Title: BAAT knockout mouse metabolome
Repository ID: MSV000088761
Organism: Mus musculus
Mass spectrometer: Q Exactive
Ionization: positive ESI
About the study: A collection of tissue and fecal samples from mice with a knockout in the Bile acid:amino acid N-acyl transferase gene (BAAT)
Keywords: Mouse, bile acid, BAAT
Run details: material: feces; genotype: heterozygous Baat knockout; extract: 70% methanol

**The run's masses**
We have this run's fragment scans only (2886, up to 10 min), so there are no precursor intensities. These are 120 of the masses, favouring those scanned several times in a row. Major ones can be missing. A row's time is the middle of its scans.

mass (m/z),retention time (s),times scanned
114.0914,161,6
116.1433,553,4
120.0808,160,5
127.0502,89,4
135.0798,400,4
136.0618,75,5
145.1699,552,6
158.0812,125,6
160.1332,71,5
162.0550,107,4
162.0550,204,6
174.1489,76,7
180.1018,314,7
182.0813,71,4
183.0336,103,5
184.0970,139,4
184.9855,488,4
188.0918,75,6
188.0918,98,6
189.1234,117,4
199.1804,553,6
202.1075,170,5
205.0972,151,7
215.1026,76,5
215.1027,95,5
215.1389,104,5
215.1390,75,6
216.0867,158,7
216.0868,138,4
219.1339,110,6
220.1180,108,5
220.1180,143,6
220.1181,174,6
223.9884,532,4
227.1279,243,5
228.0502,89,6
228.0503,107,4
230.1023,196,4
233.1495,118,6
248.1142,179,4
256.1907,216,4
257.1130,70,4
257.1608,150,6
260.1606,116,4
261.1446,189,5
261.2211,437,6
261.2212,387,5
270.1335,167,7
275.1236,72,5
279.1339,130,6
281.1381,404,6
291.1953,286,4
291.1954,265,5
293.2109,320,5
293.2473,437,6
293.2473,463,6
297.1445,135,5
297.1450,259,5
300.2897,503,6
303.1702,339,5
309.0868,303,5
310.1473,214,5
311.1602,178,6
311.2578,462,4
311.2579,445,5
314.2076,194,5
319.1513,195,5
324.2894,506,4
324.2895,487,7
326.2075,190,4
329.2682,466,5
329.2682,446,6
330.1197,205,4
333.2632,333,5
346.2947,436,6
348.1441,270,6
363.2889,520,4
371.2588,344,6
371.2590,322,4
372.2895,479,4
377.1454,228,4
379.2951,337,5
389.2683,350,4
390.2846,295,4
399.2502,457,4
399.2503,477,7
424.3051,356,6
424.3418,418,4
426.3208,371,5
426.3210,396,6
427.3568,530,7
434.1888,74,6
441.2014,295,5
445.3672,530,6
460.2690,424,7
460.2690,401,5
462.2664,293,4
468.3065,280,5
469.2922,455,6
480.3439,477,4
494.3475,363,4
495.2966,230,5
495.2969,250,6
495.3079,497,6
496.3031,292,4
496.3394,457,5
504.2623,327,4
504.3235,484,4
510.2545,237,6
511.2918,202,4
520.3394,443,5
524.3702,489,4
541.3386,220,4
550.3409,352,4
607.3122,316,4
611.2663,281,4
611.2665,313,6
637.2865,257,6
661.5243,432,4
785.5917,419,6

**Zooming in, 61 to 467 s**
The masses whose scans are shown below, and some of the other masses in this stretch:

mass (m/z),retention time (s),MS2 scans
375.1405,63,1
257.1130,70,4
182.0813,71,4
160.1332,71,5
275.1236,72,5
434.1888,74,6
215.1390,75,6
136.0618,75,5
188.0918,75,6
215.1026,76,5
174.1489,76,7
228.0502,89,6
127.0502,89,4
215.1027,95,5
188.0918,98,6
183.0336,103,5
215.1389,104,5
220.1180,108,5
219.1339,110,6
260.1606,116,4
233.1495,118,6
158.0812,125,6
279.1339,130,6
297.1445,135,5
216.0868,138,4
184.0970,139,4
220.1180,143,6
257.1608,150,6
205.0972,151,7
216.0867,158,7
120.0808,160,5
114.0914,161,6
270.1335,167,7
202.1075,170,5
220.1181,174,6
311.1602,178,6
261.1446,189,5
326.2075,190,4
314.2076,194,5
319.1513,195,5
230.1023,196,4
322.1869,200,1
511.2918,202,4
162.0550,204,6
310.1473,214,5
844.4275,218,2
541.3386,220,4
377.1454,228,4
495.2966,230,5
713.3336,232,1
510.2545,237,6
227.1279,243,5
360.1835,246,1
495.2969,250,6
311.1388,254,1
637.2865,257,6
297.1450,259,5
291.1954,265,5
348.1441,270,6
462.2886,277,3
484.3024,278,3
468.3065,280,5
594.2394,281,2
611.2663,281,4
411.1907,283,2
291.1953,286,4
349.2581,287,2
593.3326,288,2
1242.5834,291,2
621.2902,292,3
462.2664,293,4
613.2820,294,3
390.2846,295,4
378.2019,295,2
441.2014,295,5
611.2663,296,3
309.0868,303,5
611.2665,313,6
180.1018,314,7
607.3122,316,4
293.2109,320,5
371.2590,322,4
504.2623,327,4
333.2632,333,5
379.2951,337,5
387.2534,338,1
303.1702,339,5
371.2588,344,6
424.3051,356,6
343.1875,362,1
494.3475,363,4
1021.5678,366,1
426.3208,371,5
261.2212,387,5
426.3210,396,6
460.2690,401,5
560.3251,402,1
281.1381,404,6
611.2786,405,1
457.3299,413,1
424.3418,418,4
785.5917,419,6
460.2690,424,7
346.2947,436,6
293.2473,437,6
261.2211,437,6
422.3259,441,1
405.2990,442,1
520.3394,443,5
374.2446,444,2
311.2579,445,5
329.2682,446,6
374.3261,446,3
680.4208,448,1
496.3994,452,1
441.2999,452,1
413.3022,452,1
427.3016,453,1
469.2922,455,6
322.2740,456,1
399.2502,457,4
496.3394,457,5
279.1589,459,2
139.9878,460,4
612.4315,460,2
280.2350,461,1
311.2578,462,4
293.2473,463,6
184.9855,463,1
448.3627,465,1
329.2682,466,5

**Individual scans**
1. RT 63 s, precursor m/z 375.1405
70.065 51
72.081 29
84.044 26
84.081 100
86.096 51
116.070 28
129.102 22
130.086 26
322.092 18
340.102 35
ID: Tentative formulas, best first: C15H23N2O9+ 0.44; C16H27N2O4S2+ 0.32. Fragments with one fitting formula: 130.086 C6H12NO2+, 129.102 C6H13N2O+, 116.070 C5H10NO2+, 86.096 C5H12N+, 84.081 C5H10N+, 84.044 C4H6NO+, 72.081 C4H10N+, 70.065 C4H8N+. Commonly read as 86.096 (leucine or isoleucine immonium), 84.081 (lysine or pipecolate immonium), 84.044 (glutamate or glutamine fragment), though other structures fit.

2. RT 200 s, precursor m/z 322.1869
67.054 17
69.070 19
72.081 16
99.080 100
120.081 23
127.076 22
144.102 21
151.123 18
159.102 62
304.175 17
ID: Tentative formulas, best first: C14H28NO7+ 0.73; C15H24N5O3+ 0.19. If C14H28NO7+: assigned ions: 304.175 C14H26NO6+, 159.102 C8H15O3+, 144.102 C7H14NO2+, 127.076 C7H11O2+, 120.081 C8H10N+, 99.080 C6H11O+, 72.081 C4H10N+, 69.070 C5H9+, 67.054 C5H7+. Precursor loses H2O to 304.175.

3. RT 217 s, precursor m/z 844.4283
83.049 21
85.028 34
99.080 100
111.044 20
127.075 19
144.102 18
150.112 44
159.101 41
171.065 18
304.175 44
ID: Fragments with one fitting formula: 171.065 C8H11O4+, 159.101 C8H15O3+, 150.112 C6H16NO3+, 144.102 C7H14NO2+, 127.075 C7H11O2+, 111.044 C6H7O2+, 99.080 C6H11O+, 85.028 C4H5O2+, 83.049 C5H7O+.

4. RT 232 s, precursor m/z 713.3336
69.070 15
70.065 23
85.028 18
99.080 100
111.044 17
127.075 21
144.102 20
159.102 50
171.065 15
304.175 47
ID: Ion C30H54N6NaO8S2+, likely [2M+Na]+ of C15H27N3O4S; structure open. Another ion of the same compound would help confirm this. Estimated probability 0.71.
Annotated peaks: 159.102 C8H15O3+ | 144.102 C7H14NO2+ | 127.075 C7H11O2+ | 111.044 C6H7O2+ | 99.080 C6H11O+ | 85.028 C4H5O2+ | 70.065 C4H8N+ | 69.070 C5H9+

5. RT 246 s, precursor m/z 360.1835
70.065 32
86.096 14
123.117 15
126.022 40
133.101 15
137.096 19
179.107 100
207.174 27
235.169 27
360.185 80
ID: Best ion formula, uncertain: C17H30NO5S+. Estimated probability 0.52.
Annotated peaks: 360.185 C17H30NO5S+ precursor | 235.169 C15H23O2+ | 207.174 C14H23O+ | 179.107 C11H15O2+ | 137.096 C9H13O+ | 133.101 C10H13+ | 126.022 C2H8NO3S+ | 123.117 C9H15+ | 86.096 C5H12N+ | 70.065 C4H8N+

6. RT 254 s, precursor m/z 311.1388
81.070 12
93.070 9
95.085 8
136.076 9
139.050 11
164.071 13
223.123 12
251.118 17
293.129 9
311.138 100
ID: [M+H]+ of C18H18N2O3, probably Orantinib, Cc1[nH]c(C=C2C(O)=Nc3ccccc32)c(C)c1CCC(=O)O. Estimated probability 0.79.
Annotated peaks: 311.138 C18H19N2O3+ precursor | 293.129 C18H17N2O2+ loss of H2O | 251.118 C16H15N2O+ loss of C2H4O2 | 223.123 C15H15N2+ loss of C3H4O3 | 164.071 C9H10NO2+ | 139.050 C6H7N2O2+ | 136.076 C8H10NO+ | 95.085 C7H11+ | 93.070 C7H9+ | 81.070 C6H9+
Candidates for C18H18N2O3 [M+H]+, with the chance of each: Orantinib, Cc1[nH]c(C=C2C(O)=Nc3ccccc32)c(C)c1CCC(=O)O (79%) | none of these (21%)

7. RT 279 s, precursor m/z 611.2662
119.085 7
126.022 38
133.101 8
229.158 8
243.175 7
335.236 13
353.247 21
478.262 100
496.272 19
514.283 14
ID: Ion C26H47N2O10S2+, likely [M+NH4]+ of C26H43NO10S2; structure open. Estimated probability 0.94.
Annotated peaks: 514.283 C26H44NO7S+ loss of H3NO3S | 243.175 C17H23O+ | 229.158 C16H21O+ | 133.101 C10H13+ | 126.022 C2H8NO3S+ | 119.085 C9H11+
Candidates for C26H43NO10S2 [M+NH4]+, with the chance of each: CC(CCC(=O)NCCS(=O)(=O)O)C1CCC2C3C(OS(=O)(=O)O)CC4CC(=O)CCC4(C)C3CC(O)C12C (in silico) (9%) | Taurocholenate sulfate, CC(C=CC(=O)NCCS(=O)(=O)O)C1CCC2C3C(O)CC4CC(OS(=O)(=O)O)CCC4(C)C3CC(O)C12C (8%) | CC(CCC(=O)NCCS(=O)(=O)O)C1CCC2C3C(O)CC4CC(=O)CCC4(C)C3CC(OS(=O)(=O)O)C12C (in silico) (5%) | none of these (78%)

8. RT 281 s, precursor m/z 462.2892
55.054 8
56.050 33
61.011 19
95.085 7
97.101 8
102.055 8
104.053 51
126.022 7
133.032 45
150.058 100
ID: Best ion formula, uncertain: C23H44NO6S+. Estimated probability 0.72.
Annotated peaks: 150.058 C5H12NO2S+ | 133.032 C5H9O2S+ | 126.022 C2H8NO3S+ | 104.053 C4H10NS+ | 102.055 C4H8NO2+ | 97.101 C7H13+ | 95.085 C7H11+ | 61.011 C2H5S+ | 56.050 C3H6N+ | 55.054 C4H7+

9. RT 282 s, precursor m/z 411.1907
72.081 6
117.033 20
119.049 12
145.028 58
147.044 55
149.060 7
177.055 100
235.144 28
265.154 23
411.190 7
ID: [M+H]+ of C23H26N2O5, probably COc1cc(C=CC(=O)NCCCCNC(=O)C=Cc2ccc(O)cc2)ccc1O. Estimated probability 0.73. Likely class: Cinnamic acids and derivatives.
Annotated peaks: 411.190 C23H27N2O5+ precursor | 265.154 C14H21N2O3+ | 235.144 C13H19N2O2+ | 177.055 C10H9O3+ feruloyl acylium | 149.060 C9H9O2+ | 147.044 C9H7O2+ coumaroyl acylium | 145.028 C9H5O2+ | 119.049 C8H7O+ | 117.033 C8H5O+ | 72.081 C4H10N+
Candidates for C23H26N2O5 [M+H]+, with the chance of each: COc1cc(C=CC(=O)NCCCCNC(=O)C=Cc2ccc(O)cc2)ccc1O (73%) | Coumaroyl feruloylputrescine, COc1cc(C=CC(=O)N(CCCCN)C(=O)C=Cc2ccc(O)cc2)ccc1O (4%) | none of these (23%)

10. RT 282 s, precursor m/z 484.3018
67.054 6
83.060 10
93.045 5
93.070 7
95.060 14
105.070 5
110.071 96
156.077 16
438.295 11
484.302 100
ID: Ion C24H42N3O7+, likely [M+H]+ of C24H41N3O7; structure open. Estimated probability 0.76. Likely class: Carboxylic acids and derivatives. A better scan would help confirm this.
Annotated peaks: 484.302 C24H42N3O7+ precursor | 438.295 C23H40N3O5+ loss of CH2O2 | 156.077 C6H10N3O2+ | 110.071 C5H8N3+ | 105.070 C8H9+ | 95.060 C5H7N2+ | 93.070 C7H9+ | 93.045 C5H5N2+ | 83.060 C4H7N2+ | 67.054 C5H7+

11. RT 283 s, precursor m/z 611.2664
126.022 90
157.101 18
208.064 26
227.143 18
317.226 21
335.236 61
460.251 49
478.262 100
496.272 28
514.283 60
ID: Ion C26H47N2O10S2+, likely [M+NH4]+ of C26H43NO10S2; structure open. Estimated probability 0.85.
Annotated peaks: 514.283 C26H44NO7S+ loss of H3NO3S | 227.143 C16H19O+ | 208.064 C7H14NO4S+ | 157.101 C12H13+ | 126.022 C2H8NO3S+
Candidates for C26H43NO10S2 [M+NH4]+, with the chance of each: CC(CCC(=O)NCCS(=O)(=O)O)C1CCC2C3C(=O)CC4CC(OS(=O)(=O)O)CCC4(C)C3CC(O)C12C (in silico) (6%) | CC(CCC(=O)NCCS(=O)(=O)O)C1CCC2C3C(OS(=O)(=O)O)CC4CC(=O)CCC4(C)C3CC(O)C12C (in silico) (4%) | none of these (90%)

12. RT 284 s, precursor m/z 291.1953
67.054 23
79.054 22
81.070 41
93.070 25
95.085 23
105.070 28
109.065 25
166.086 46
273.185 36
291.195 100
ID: Ion formula C18H27O3+; adduct and structure open. Estimated probability 1.00.
Annotated peaks: 291.195 C18H27O3+ precursor | 273.185 C18H25O2+ loss of H2O | 109.065 C7H9O+ | 105.070 C8H9+ | 95.085 C7H11+ | 93.070 C7H9+ | 81.070 C6H9+ | 79.054 C6H7+ | 67.054 C5H7+

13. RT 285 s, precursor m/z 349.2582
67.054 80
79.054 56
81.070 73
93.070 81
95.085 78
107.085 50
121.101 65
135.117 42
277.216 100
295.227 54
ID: Precursor loses 3 H2O to 295.227. Fragments with one fitting formula: 135.117 C10H15+, 121.101 C9H13+, 107.085 C8H11+, 95.085 C7H11+, 93.070 C7H9+, 81.070 C6H9+, 79.054 C6H7+, 67.054 C5H7+.

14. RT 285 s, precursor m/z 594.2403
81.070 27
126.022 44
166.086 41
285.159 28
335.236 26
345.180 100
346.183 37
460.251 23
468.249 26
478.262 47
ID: Elutes with scan 7, and together they fit one molecule, C26H43NO10S2, as [M+NH4]+ there and [M+H]+ here. The ion is then C26H44NO10S2+.
Annotated peaks: 335.236 C24H31O+ | 166.086 C9H12NO2+ | 126.022 C2H8NO3S+ | 81.070 C6H9+

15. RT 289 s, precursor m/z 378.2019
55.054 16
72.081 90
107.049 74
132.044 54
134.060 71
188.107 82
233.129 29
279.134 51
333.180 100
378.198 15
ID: Best ion formula, uncertain: C19H28N3O5+. A better scan would help confirm this. Estimated probability 0.68.
Annotated peaks: 378.198 C19H28N3O5+ precursor | 333.180 C18H25N2O4+ loss of CH3NO | 279.134 C14H19N2O4+ loss of C5H9NO | 233.129 C13H17N2O2+ | 188.107 C12H14NO+ | 134.060 C8H8NO+ | 132.044 C8H6NO+ | 107.049 C7H7O+ | 72.081 C4H10N+ | 55.054 C4H7+

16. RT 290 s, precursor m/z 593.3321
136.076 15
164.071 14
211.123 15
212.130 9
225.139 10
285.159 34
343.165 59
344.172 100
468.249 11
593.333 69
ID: Ion C33H45N4O6+, likely [M+H]+ of C33H44N4O6; structure open. Estimated probability 0.74. Likely class: Tetrapyrroles and derivatives.
Annotated peaks: 593.333 C33H45N4O6+ precursor | 468.249 C26H34N3O5+ | 344.172 C19H24N2O4+• | 343.165 C19H23N2O4+ | 285.159 C17H21N2O2+ | 225.139 C15H17N2+ | 211.123 C14H15N2+ | 164.071 C9H10NO2+ | 136.076 C8H10NO+
Candidates for C33H44N4O6 [M+H]+, with the chance of each: CCC1=C(C)C(CC2=NC(=Cc3[nH]c(CC4NC(=O)C(C)C4CC)c(C)c3CCC(=O)O)C(CCC(=O)O)=C2C)NC1=O (in silico) (17%) | none of these (83%)

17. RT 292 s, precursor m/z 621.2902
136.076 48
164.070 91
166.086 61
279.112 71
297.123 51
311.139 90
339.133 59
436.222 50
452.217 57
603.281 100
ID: Ion C33H41N4O8+, likely [M+H]+ of C33H40N4O8; structure open. Estimated probability 0.71.
Annotated peaks: 603.281 C33H39N4O7+ loss of H2O | 452.217 C25H30N3O5+ | 436.222 C25H30N3O4+ | 339.133 C19H19N2O4+ | 311.139 C18H19N2O3+ | 297.123 C17H17N2O3+ | 279.112 C17H15N2O2+ | 166.086 C9H12NO2+ | 164.070 C9H10NO2+ | 136.076 C8H10NO+

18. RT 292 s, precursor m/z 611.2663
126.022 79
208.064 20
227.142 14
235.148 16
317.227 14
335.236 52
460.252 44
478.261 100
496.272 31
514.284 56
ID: Ion C26H47N2O10S2+, likely [M+NH4]+ of C26H43NO10S2; structure open. Estimated probability 0.85.
Annotated peaks: 514.284 C26H44NO7S+ loss of H3NO3S | 317.227 C24H29+ | 227.142 C16H19O+ | 208.064 C7H14NO4S+ | 126.022 C2H8NO3S+
Candidates for C26H43NO10S2 [M+NH4]+, with the chance of each: CC(CCC(=O)NCCS(=O)(=O)O)C1CCC2C3C(=O)CC4CC(OS(=O)(=O)O)CCC4(C)C3CC(O)C12C (in silico) (6%) | CC(CCC(=O)NCCS(=O)(=O)O)C1CCC2C3C(OS(=O)(=O)O)CC4CC(=O)CCC4(C)C3CC(O)C12C (in silico) (4%) | none of these (90%)

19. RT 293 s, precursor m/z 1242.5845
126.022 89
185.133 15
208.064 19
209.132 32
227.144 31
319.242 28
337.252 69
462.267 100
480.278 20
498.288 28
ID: Not annotated.

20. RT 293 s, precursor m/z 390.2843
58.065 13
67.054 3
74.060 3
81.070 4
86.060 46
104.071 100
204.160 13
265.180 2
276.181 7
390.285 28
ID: Best ion formula, uncertain: C20H40NO6+. A better scan would help confirm this. Estimated probability 0.72.
Annotated peaks: 390.285 C20H40NO6+ precursor | 276.181 C13H26NO5+ | 204.160 C10H22NO3+ | 104.071 C4H10NO2+ | 86.060 C4H8NO+ | 81.070 C6H9+ | 58.065 C3H8N+

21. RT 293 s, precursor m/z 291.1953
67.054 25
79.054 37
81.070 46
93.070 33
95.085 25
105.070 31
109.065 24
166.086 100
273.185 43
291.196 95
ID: Ion formula C18H27O3+; adduct and structure open. Estimated probability 1.00.
Annotated peaks: 291.196 C18H27O3+ precursor | 273.185 C18H25O2+ loss of H2O | 109.065 C7H9O+ | 105.070 C8H9+ | 95.085 C7H11+ | 93.070 C7H9+ | 81.070 C6H9+ | 79.054 C6H7+ | 67.054 C5H7+

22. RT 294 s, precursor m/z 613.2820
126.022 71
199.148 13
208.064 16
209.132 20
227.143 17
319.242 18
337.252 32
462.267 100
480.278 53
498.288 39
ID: Ion formula C26H49N2O10S2+; adduct and structure open. Estimated probability 0.97. Likely class: Steroids and steroid derivatives.
Annotated peaks: 227.143 C16H19O+ | 208.064 C7H14NO4S+ | 199.148 C15H19+ | 126.022 C2H8NO3S+

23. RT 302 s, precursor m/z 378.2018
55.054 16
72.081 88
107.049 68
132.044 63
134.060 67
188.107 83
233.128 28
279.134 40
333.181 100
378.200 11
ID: Tentative formulas, best first: C19H28N3O5+ 0.73. Top candidate: [M+H]+ of C19H27N3O5. If C19H28N3O5+: peaks explained: 333.181 C18H25N2O4+, 279.134 C14H19N2O4+, 233.128 C13H17N2O2+, 188.107 C12H14NO+, 134.060 C8H8NO+, 132.044 C8H6NO+, 107.049 C7H7O+, 72.081 C4H10N+, 55.054 C4H7+. Precursor loses CH3NO to 333.181.

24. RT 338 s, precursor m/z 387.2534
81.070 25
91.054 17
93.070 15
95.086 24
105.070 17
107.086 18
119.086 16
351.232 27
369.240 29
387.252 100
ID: Ion formula C24H35O4+; adduct and structure open. Estimated probability 0.99. Likely class: Steroids and steroid derivatives.
Annotated peaks: 387.252 C24H35O4+ precursor | 351.232 C24H31O2+ loss of 2 H2O | 119.086 C9H11+ | 107.086 C8H11+ | 105.070 C8H9+ | 95.086 C7H11+ | 93.070 C7H9+ | 91.054 C7H7+ | 81.070 C6H9+

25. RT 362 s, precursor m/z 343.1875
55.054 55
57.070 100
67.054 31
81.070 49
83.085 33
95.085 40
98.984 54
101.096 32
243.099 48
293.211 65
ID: Best ion formula, uncertain: C19H28NaO4+. Another ion of the same compound would help confirm this. Estimated probability 0.84.
Annotated peaks: 243.099 C13H16NaO3+ | 101.096 C6H13O+ | 95.085 C7H11+ | 83.085 C6H11+ | 81.070 C6H9+ | 67.054 C5H7+ | 57.070 C4H9+ | 55.054 C4H7+

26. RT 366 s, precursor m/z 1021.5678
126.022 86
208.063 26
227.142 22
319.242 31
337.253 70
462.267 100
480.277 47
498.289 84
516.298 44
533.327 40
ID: Unassigned.

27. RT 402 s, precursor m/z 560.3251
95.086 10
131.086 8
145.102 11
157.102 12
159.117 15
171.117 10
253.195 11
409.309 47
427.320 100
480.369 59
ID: Best ion formula, uncertain: C28H50NO8S+.

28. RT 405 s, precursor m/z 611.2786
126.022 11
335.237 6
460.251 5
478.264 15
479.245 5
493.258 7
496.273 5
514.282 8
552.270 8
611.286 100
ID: Not annotated.

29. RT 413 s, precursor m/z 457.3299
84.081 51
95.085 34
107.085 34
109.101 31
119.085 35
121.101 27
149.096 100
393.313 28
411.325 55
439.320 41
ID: Precursor loses H2O to 439.320, CH2O2 to 411.325, CH2O2 + H2O to 393.313. Fragments with one fitting formula: 149.096 C10H13O+, 121.101 C9H13+, 119.085 C9H11+, 109.101 C8H13+, 107.085 C8H11+, 95.085 C7H11+, 84.081 C5H10N+. Commonly read as 84.081 (lysine or pipecolate immonium), though other structures fit.

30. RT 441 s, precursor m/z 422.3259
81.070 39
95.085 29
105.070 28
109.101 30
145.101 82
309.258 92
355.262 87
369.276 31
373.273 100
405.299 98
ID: [M+NH4]+ of C25H40O4; probably methyl (3alpha)-3-hydroxy-12-oxocholan-24-oate, COC(=O)CCC(C)C1CCC2C3CCC4CC(O)CCC4(C)C3CC(=O)C12C or a near isomer. Estimated probability 0.89.
Annotated peaks: 405.299 C25H41O4+ loss of NH3 | 373.273 C24H37O3+ | 355.262 C24H35O2+ | 309.258 C23H33+ | 145.101 C11H13+ | 109.101 C8H13+ | 105.070 C8H9+ | 95.085 C7H11+ | 81.070 C6H9+
Candidates for C25H40O4 [M+NH4]+, with the chance of each: methyl (3alpha)-3-hydroxy-12-oxocholan-24-oate, COC(=O)CCC(C)C1CCC2C3CCC4CC(O)CCC4(C)C3CC(=O)C12C (35%) | COC1CCC2(C)C(CCC3C2CC(=O)C2(C)C(C(C)CCC(=O)O)CCC32)C1 (9%) | COC(=O)CCC(C)C1CCC2C3CCC4CCCCC4(C)C3C(O)C(=O)C12C (3%) | none of these (53%)

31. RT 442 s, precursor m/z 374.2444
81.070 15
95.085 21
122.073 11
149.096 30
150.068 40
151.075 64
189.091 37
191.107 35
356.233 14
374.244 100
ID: Tentative formulas, best first: C21H32N3O3+ 0.76. Top candidate: [M+H]+ of C21H31N3O3. If C21H32N3O3+: assigned product ions: 356.233 C21H30N3O2+, 191.107 C12H15O2+, 189.091 C12H13O2+, 151.075 C9H11O2+, 149.096 C10H13O+, 95.085 C7H11+, 81.070 C6H9+. Precursor loses H2O to 356.233.

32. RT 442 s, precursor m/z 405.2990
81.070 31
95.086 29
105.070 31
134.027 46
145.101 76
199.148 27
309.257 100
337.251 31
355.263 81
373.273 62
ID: Comes out with scan 30, and together they fit one molecule, C25H40O4, as [M+NH4]+ there and [M+H]+ here. [M+H]+, C25H40O4, COC(=O)CCC(C)C1CCC2C3CCC4CC(O)CCC4(C)C3CC(=O)C12C, methyl (3alpha)-3-hydroxy-12-oxocholan-24-oate [level 2].
Annotated peaks: 373.273 C24H37O3+ loss of CH4O | 355.263 C24H35O2+ | 337.251 C24H33O+ | 309.257 C23H33+ | 199.148 C15H19+ | 145.101 C11H13+ | 105.070 C8H9+ | 95.086 C7H11+ | 81.070 C6H9+

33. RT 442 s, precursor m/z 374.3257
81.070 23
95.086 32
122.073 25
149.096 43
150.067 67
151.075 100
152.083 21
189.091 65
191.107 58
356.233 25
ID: Best ion formula, uncertain: C21H44NO4+. Estimated probability 0.88. Likely class: Carboxylic acids and derivatives. A better scan would help confirm this.
Annotated peaks: 152.083 C9H12O2+• | 151.075 C9H11O2+ | 149.096 C10H13O+ | 122.073 C8H10O+• | 95.086 C7H11+ | 81.070 C6H9+

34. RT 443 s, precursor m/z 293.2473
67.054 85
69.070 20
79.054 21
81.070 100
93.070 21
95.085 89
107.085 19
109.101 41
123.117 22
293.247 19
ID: Tentatively the lipid FA 18:3 methyl ester (C19H32O2, [M+H]+). Estimated probability 0.58.
Annotated peaks: 293.247 C19H33O2+ precursor | 123.117 C9H15+ | 109.101 C8H13+ | 107.085 C8H11+ | 95.085 C7H11+ | 93.070 C7H9+ | 81.070 C6H9+ | 79.054 C6H7+ | 69.070 C5H9+ | 67.054 C5H7+

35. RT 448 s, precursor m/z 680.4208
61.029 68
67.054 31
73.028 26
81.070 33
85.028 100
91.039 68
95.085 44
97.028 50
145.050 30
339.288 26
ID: Best ion formula, uncertain: C33H62NO13+.
Annotated peaks: 339.288 C21H39O3+ | 145.050 C6H9O4+ | 97.028 C5H5O2+ | 95.085 C7H11+ | 91.039 C3H7O3+ | 85.028 C4H5O2+ | 81.070 C6H9+ | 73.028 C3H5O2+ | 67.054 C5H7+ | 61.029 C2H5O2+

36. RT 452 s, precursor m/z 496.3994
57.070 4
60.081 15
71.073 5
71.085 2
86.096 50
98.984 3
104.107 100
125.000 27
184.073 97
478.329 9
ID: Fragments with one fitting formula: 104.107 C5H14NO+, 86.096 C5H12N+, 60.081 C3H10N+. Commonly read as 104.107 (choline), though other structures fit.

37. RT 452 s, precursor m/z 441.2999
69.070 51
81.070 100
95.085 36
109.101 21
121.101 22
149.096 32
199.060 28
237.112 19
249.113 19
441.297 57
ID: Tentative formulas, best first: C28H41O4+ 0.87. If C28H41O4+: assigned ions: 249.113 C14H17O4+, 237.112 C13H17O4+, 149.096 C10H13O+, 121.101 C9H13+, 109.101 C8H13+, 95.085 C7H11+, 81.070 C6H9+, 69.070 C5H9+.

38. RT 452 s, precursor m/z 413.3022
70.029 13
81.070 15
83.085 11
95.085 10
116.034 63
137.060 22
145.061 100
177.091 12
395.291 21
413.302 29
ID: Best ion formula, uncertain: C22H41N2O5+. Estimated probability 0.90. Likely class: Carboxylic acids and derivatives. A better scan would help confirm this.
Annotated peaks: 413.302 C22H41N2O5+ precursor | 395.291 C22H39N2O4+ loss of H2O | 177.091 C11H13O2+ | 145.061 C5H9N2O3+ | 137.060 C8H9O2+ | 116.034 C4H6NO3+ | 95.085 C7H11+ | 83.085 C6H11+ | 81.070 C6H9+ | 70.029 C3H4NO+

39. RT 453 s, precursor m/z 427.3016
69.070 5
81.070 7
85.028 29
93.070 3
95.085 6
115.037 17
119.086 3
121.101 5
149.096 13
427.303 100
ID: Fragments with one fitting formula: 149.096 C10H13O+, 121.101 C9H13+, 119.086 C9H11+, 95.085 C7H11+, 93.070 C7H9+, 85.028 C4H5O2+, 81.070 C6H9+, 69.070 C5H9+.

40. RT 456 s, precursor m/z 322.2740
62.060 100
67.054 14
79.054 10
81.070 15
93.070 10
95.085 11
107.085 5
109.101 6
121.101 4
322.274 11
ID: Tentatively the lipid NAE 18:3 (C20H35NO2, [M+H]+). Estimated probability 0.98.
Annotated peaks: 322.274 C20H36NO2+ precursor | 121.101 C9H13+ | 109.101 C8H13+ | 107.085 C8H11+ | 95.085 C7H11+ | 93.070 C7H9+ | 81.070 C6H9+ | 79.054 C6H7+ | 67.054 C5H7+ | 62.060 C2H8NO+

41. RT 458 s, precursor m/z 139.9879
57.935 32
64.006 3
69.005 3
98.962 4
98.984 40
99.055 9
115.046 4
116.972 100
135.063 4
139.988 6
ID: Likely inorganic or metal-containing ion. Estimated probability 0.80.

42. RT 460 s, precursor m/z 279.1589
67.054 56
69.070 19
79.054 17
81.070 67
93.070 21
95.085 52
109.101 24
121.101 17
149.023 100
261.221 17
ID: Tentatively Dibutyl phthalate, CCCCOC(=O)c1ccccc1C(=O)OCCCC or a related isomer (C16H22O4, [M+H]+). Estimated probability 0.65. Likely class: Benzene and substituted derivatives.
Annotated peaks: 149.023 C8H5O3+ | 121.101 C9H13+ | 109.101 C8H13+ | 95.085 C7H11+ | 93.070 C7H9+ | 81.070 C6H9+ | 79.054 C6H7+ | 69.070 C5H9+ | 67.054 C5H7+

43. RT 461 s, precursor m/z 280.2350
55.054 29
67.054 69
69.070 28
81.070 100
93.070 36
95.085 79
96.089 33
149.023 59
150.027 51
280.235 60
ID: Ion formula C18H31O2+; adduct and structure open. The selected precursor is its M+1 isotope peak. Estimated probability 0.98.

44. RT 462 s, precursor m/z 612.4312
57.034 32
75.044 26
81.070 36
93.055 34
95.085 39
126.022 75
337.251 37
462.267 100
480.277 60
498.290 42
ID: Ion formula C30H62NO11+; adduct and structure open. A better scan would help confirm this. Estimated probability 0.91.
Annotated peaks: 498.290 C22H44NO11+ | 95.085 C7H11+ | 93.055 C3H9O3+ | 81.070 C6H9+ | 75.044 C3H7O2+ | 57.034 C3H5O+

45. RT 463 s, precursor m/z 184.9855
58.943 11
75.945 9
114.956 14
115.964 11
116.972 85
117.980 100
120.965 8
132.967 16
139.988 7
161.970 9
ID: Likely inorganic or metal-containing ion. Estimated probability 0.80.

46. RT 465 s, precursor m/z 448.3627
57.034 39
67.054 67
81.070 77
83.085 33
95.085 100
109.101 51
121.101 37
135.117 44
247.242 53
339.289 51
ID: Tentatively Diglyceryl monooleate, CCCCCCCCC=CCCCCCCCC(=O)OCC(O)COCC(O)CO or a related isomer (C24H46O6, [M+NH4]+). Estimated probability 0.51. Likely class: Glycerolipids.
Annotated peaks: 339.289 C21H39O3+ | 135.117 C10H15+ | 121.101 C9H13+ | 109.101 C8H13+ | 95.085 C7H11+ | 83.085 C6H11+ | 81.070 C6H9+ | 67.054 C5H7+ | 57.034 C3H5O+
Candidates for C24H46O6 [M+NH4]+, with the chance of each: Diglyceryl monooleate, CCCCCCCCC=CCCCCCCCC(=O)OCC(O)COCC(O)CO (28%) | [2-(2,3-dihydroxypropoxy)-3-hydroxypropyl] octadec-9-enoate, CCCCCCCCC=CCCCCCCCC(=O)OCC(CO)OCC(O)CO (9%) | CCCCCCCCC=CCCCCCCCC(=O)OC(CO)COCC(O)CO (6%) | none of these (57%)

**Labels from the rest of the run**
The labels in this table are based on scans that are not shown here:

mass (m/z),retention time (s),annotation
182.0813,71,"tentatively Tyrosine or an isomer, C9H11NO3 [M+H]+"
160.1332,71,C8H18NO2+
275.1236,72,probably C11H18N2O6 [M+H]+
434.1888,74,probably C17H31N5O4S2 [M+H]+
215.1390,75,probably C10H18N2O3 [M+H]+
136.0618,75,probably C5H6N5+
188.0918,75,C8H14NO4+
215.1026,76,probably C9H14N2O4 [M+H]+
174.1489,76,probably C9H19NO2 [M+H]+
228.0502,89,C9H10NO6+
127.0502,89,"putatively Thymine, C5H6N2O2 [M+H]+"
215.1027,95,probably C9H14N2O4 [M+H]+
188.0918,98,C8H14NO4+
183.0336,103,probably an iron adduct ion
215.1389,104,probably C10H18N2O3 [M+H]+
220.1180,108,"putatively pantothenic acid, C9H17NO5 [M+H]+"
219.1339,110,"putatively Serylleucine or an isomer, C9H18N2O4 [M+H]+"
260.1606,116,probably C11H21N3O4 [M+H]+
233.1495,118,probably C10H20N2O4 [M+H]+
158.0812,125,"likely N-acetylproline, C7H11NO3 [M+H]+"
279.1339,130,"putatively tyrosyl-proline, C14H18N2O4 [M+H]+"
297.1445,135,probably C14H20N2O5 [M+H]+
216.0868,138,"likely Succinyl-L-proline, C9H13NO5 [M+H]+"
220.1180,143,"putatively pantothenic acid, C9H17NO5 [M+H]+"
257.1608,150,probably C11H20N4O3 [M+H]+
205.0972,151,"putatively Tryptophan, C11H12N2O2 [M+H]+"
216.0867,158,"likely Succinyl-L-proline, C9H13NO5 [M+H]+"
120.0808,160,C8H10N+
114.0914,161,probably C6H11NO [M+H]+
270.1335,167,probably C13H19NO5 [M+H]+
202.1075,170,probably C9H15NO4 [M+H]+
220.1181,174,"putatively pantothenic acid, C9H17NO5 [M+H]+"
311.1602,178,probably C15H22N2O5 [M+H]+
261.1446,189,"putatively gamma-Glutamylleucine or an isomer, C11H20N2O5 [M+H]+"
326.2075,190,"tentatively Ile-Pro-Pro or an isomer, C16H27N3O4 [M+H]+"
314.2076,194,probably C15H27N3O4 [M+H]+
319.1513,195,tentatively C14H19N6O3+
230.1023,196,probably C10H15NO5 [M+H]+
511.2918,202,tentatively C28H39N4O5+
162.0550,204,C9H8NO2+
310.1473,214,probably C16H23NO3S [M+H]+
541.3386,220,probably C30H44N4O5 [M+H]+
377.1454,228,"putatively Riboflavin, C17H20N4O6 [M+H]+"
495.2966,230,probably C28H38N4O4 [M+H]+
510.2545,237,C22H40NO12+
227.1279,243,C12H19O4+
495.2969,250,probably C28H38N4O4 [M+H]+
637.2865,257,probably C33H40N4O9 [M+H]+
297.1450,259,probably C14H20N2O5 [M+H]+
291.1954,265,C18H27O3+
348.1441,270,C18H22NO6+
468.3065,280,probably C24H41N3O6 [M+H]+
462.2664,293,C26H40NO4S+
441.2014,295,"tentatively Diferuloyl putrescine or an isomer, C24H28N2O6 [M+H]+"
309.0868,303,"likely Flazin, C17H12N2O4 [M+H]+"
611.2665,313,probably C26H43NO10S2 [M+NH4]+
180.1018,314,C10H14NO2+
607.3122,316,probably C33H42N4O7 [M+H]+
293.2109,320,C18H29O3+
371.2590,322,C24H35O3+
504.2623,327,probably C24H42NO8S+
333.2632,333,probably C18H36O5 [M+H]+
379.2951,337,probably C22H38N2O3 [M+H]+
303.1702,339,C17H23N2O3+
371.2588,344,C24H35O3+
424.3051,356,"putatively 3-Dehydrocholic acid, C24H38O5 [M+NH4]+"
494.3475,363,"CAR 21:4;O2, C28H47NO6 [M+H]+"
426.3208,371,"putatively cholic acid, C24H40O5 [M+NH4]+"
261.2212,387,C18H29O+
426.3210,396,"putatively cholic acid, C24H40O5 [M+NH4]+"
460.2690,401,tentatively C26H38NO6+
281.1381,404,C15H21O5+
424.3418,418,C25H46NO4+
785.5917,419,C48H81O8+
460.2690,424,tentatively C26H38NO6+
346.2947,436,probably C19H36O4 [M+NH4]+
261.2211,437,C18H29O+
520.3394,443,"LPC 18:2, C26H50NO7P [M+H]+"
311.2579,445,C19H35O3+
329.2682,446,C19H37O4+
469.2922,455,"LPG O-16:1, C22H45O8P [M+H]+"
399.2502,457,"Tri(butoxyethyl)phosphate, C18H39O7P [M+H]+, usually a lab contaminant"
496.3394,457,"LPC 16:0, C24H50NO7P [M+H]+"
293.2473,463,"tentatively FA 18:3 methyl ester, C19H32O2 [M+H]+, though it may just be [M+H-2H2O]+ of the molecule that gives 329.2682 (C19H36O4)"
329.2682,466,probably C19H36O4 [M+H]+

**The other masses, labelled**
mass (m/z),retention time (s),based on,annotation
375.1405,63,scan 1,no label
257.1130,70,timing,probably [M+H-H2O]+ of the molecule that gives 275.1236 (C11H18N2O6)
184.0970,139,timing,probably [M+H-2H2O]+ of the molecule that gives 220.1180 (putatively pantothenic acid)
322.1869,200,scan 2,no label
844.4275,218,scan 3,no label
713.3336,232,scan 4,probably C15H27N3O4S [2M+Na]+
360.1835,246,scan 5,tentatively C17H30NO5S+
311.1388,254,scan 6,"likely Orantinib, C18H18N2O3 [M+H]+"
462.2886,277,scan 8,tentatively C23H44NO6S+
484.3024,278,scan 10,probably C24H41N3O7 [M+H]+
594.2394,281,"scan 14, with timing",probably [M+H]+ of the molecule that gives 611.2663 (C26H43NO10S2)
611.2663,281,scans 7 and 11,probably C26H43NO10S2 [M+NH4]+
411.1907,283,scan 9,"likely COc1cc(C=CC(=O)NCCCCNC(=O)C=Cc2ccc(O)cc2)ccc1O, C23H26N2O5 [M+H]+"
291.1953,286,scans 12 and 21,C18H27O3+
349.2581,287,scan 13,no label
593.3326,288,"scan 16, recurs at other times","probably C33H44N4O6 [M+H]+ (perhaps background, or a peak's tail)"
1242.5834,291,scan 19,no label
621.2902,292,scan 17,probably C33H40N4O8 [M+H]+
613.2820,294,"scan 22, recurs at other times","C26H49N2O10S2+ (perhaps background, or a peak's tail)"
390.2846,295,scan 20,tentatively C20H40NO6+
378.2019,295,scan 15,tentatively C19H28N3O5+
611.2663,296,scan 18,probably C26H43NO10S2 [M+NH4]+
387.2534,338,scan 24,C24H35O4+
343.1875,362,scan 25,tentatively C19H28NaO4+
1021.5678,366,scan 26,no label
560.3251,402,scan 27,tentatively C28H50NO8S+
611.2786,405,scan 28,no label
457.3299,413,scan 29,no label
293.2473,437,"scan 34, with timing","tentatively FA 18:3 methyl ester, C19H32O2 [M+H]+, though it may just be [M+H-2H2O]+ of the molecule that gives 346.2947 (C19H36O4)"
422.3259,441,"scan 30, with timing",probably [M+NH4]+ of the molecule that gives 405.2990 (C25H40O4)
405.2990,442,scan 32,"putatively methyl (3alpha)-3-hydroxy-12-oxocholan-24-oate, C25H40O4 [M+H]+"
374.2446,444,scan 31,no label
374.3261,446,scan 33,tentatively C21H44NO4+
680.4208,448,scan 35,tentatively C33H62NO13+
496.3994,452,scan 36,no label
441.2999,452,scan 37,no label
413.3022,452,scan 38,tentatively C22H41N2O5+
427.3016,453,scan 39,no label
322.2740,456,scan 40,"tentatively NAE 18:3, C20H35NO2 [M+H]+"
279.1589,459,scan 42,"tentatively Dibutyl phthalate or an isomer, C16H22O4 [M+H]+, usually a lab contaminant"
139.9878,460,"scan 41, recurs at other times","probably an inorganic or metal-containing ion (perhaps background, or a peak's tail)"
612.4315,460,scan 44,probably C30H62NO11+
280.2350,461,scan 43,perhaps an isotope peak of C18H31O2+
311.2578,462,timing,probably [M+H-H2O]+ of the molecule that gives 329.2682 (C19H36O4)
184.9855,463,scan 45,probably an inorganic or metal-containing ion
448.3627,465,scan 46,"tentatively Diglyceryl monooleate or an isomer, C24H46O6 [M+NH4]+"

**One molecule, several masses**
- At 72 s, 2 masses probably come from one molecule, C11H18N2O6: 275.1236 [M+H]+ and 257.1130 [M+H-H2O]+.
- At 143 s, 2 masses probably come from one molecule, putatively pantothenic acid (C9H17NO5): 220.1180 [M+H]+ and 184.0970 [M+H-2H2O]+.
- At 281 s, 2 masses probably come from one molecule, C26H43NO10S2: 611.2663 [M+NH4]+ and 594.2394 [M+H]+.
- At 442 s, 2 masses probably come from one molecule, putatively methyl (3alpha)-3-hydroxy-12-oxocholan-24-oate (C25H40O4): 405.2990 [M+H]+ and 422.3259 [M+NH4]+.
- At 466 s, 2 masses probably come from one molecule, C19H36O4: 329.2682 [M+H]+ and 311.2578 [M+H-H2O]+.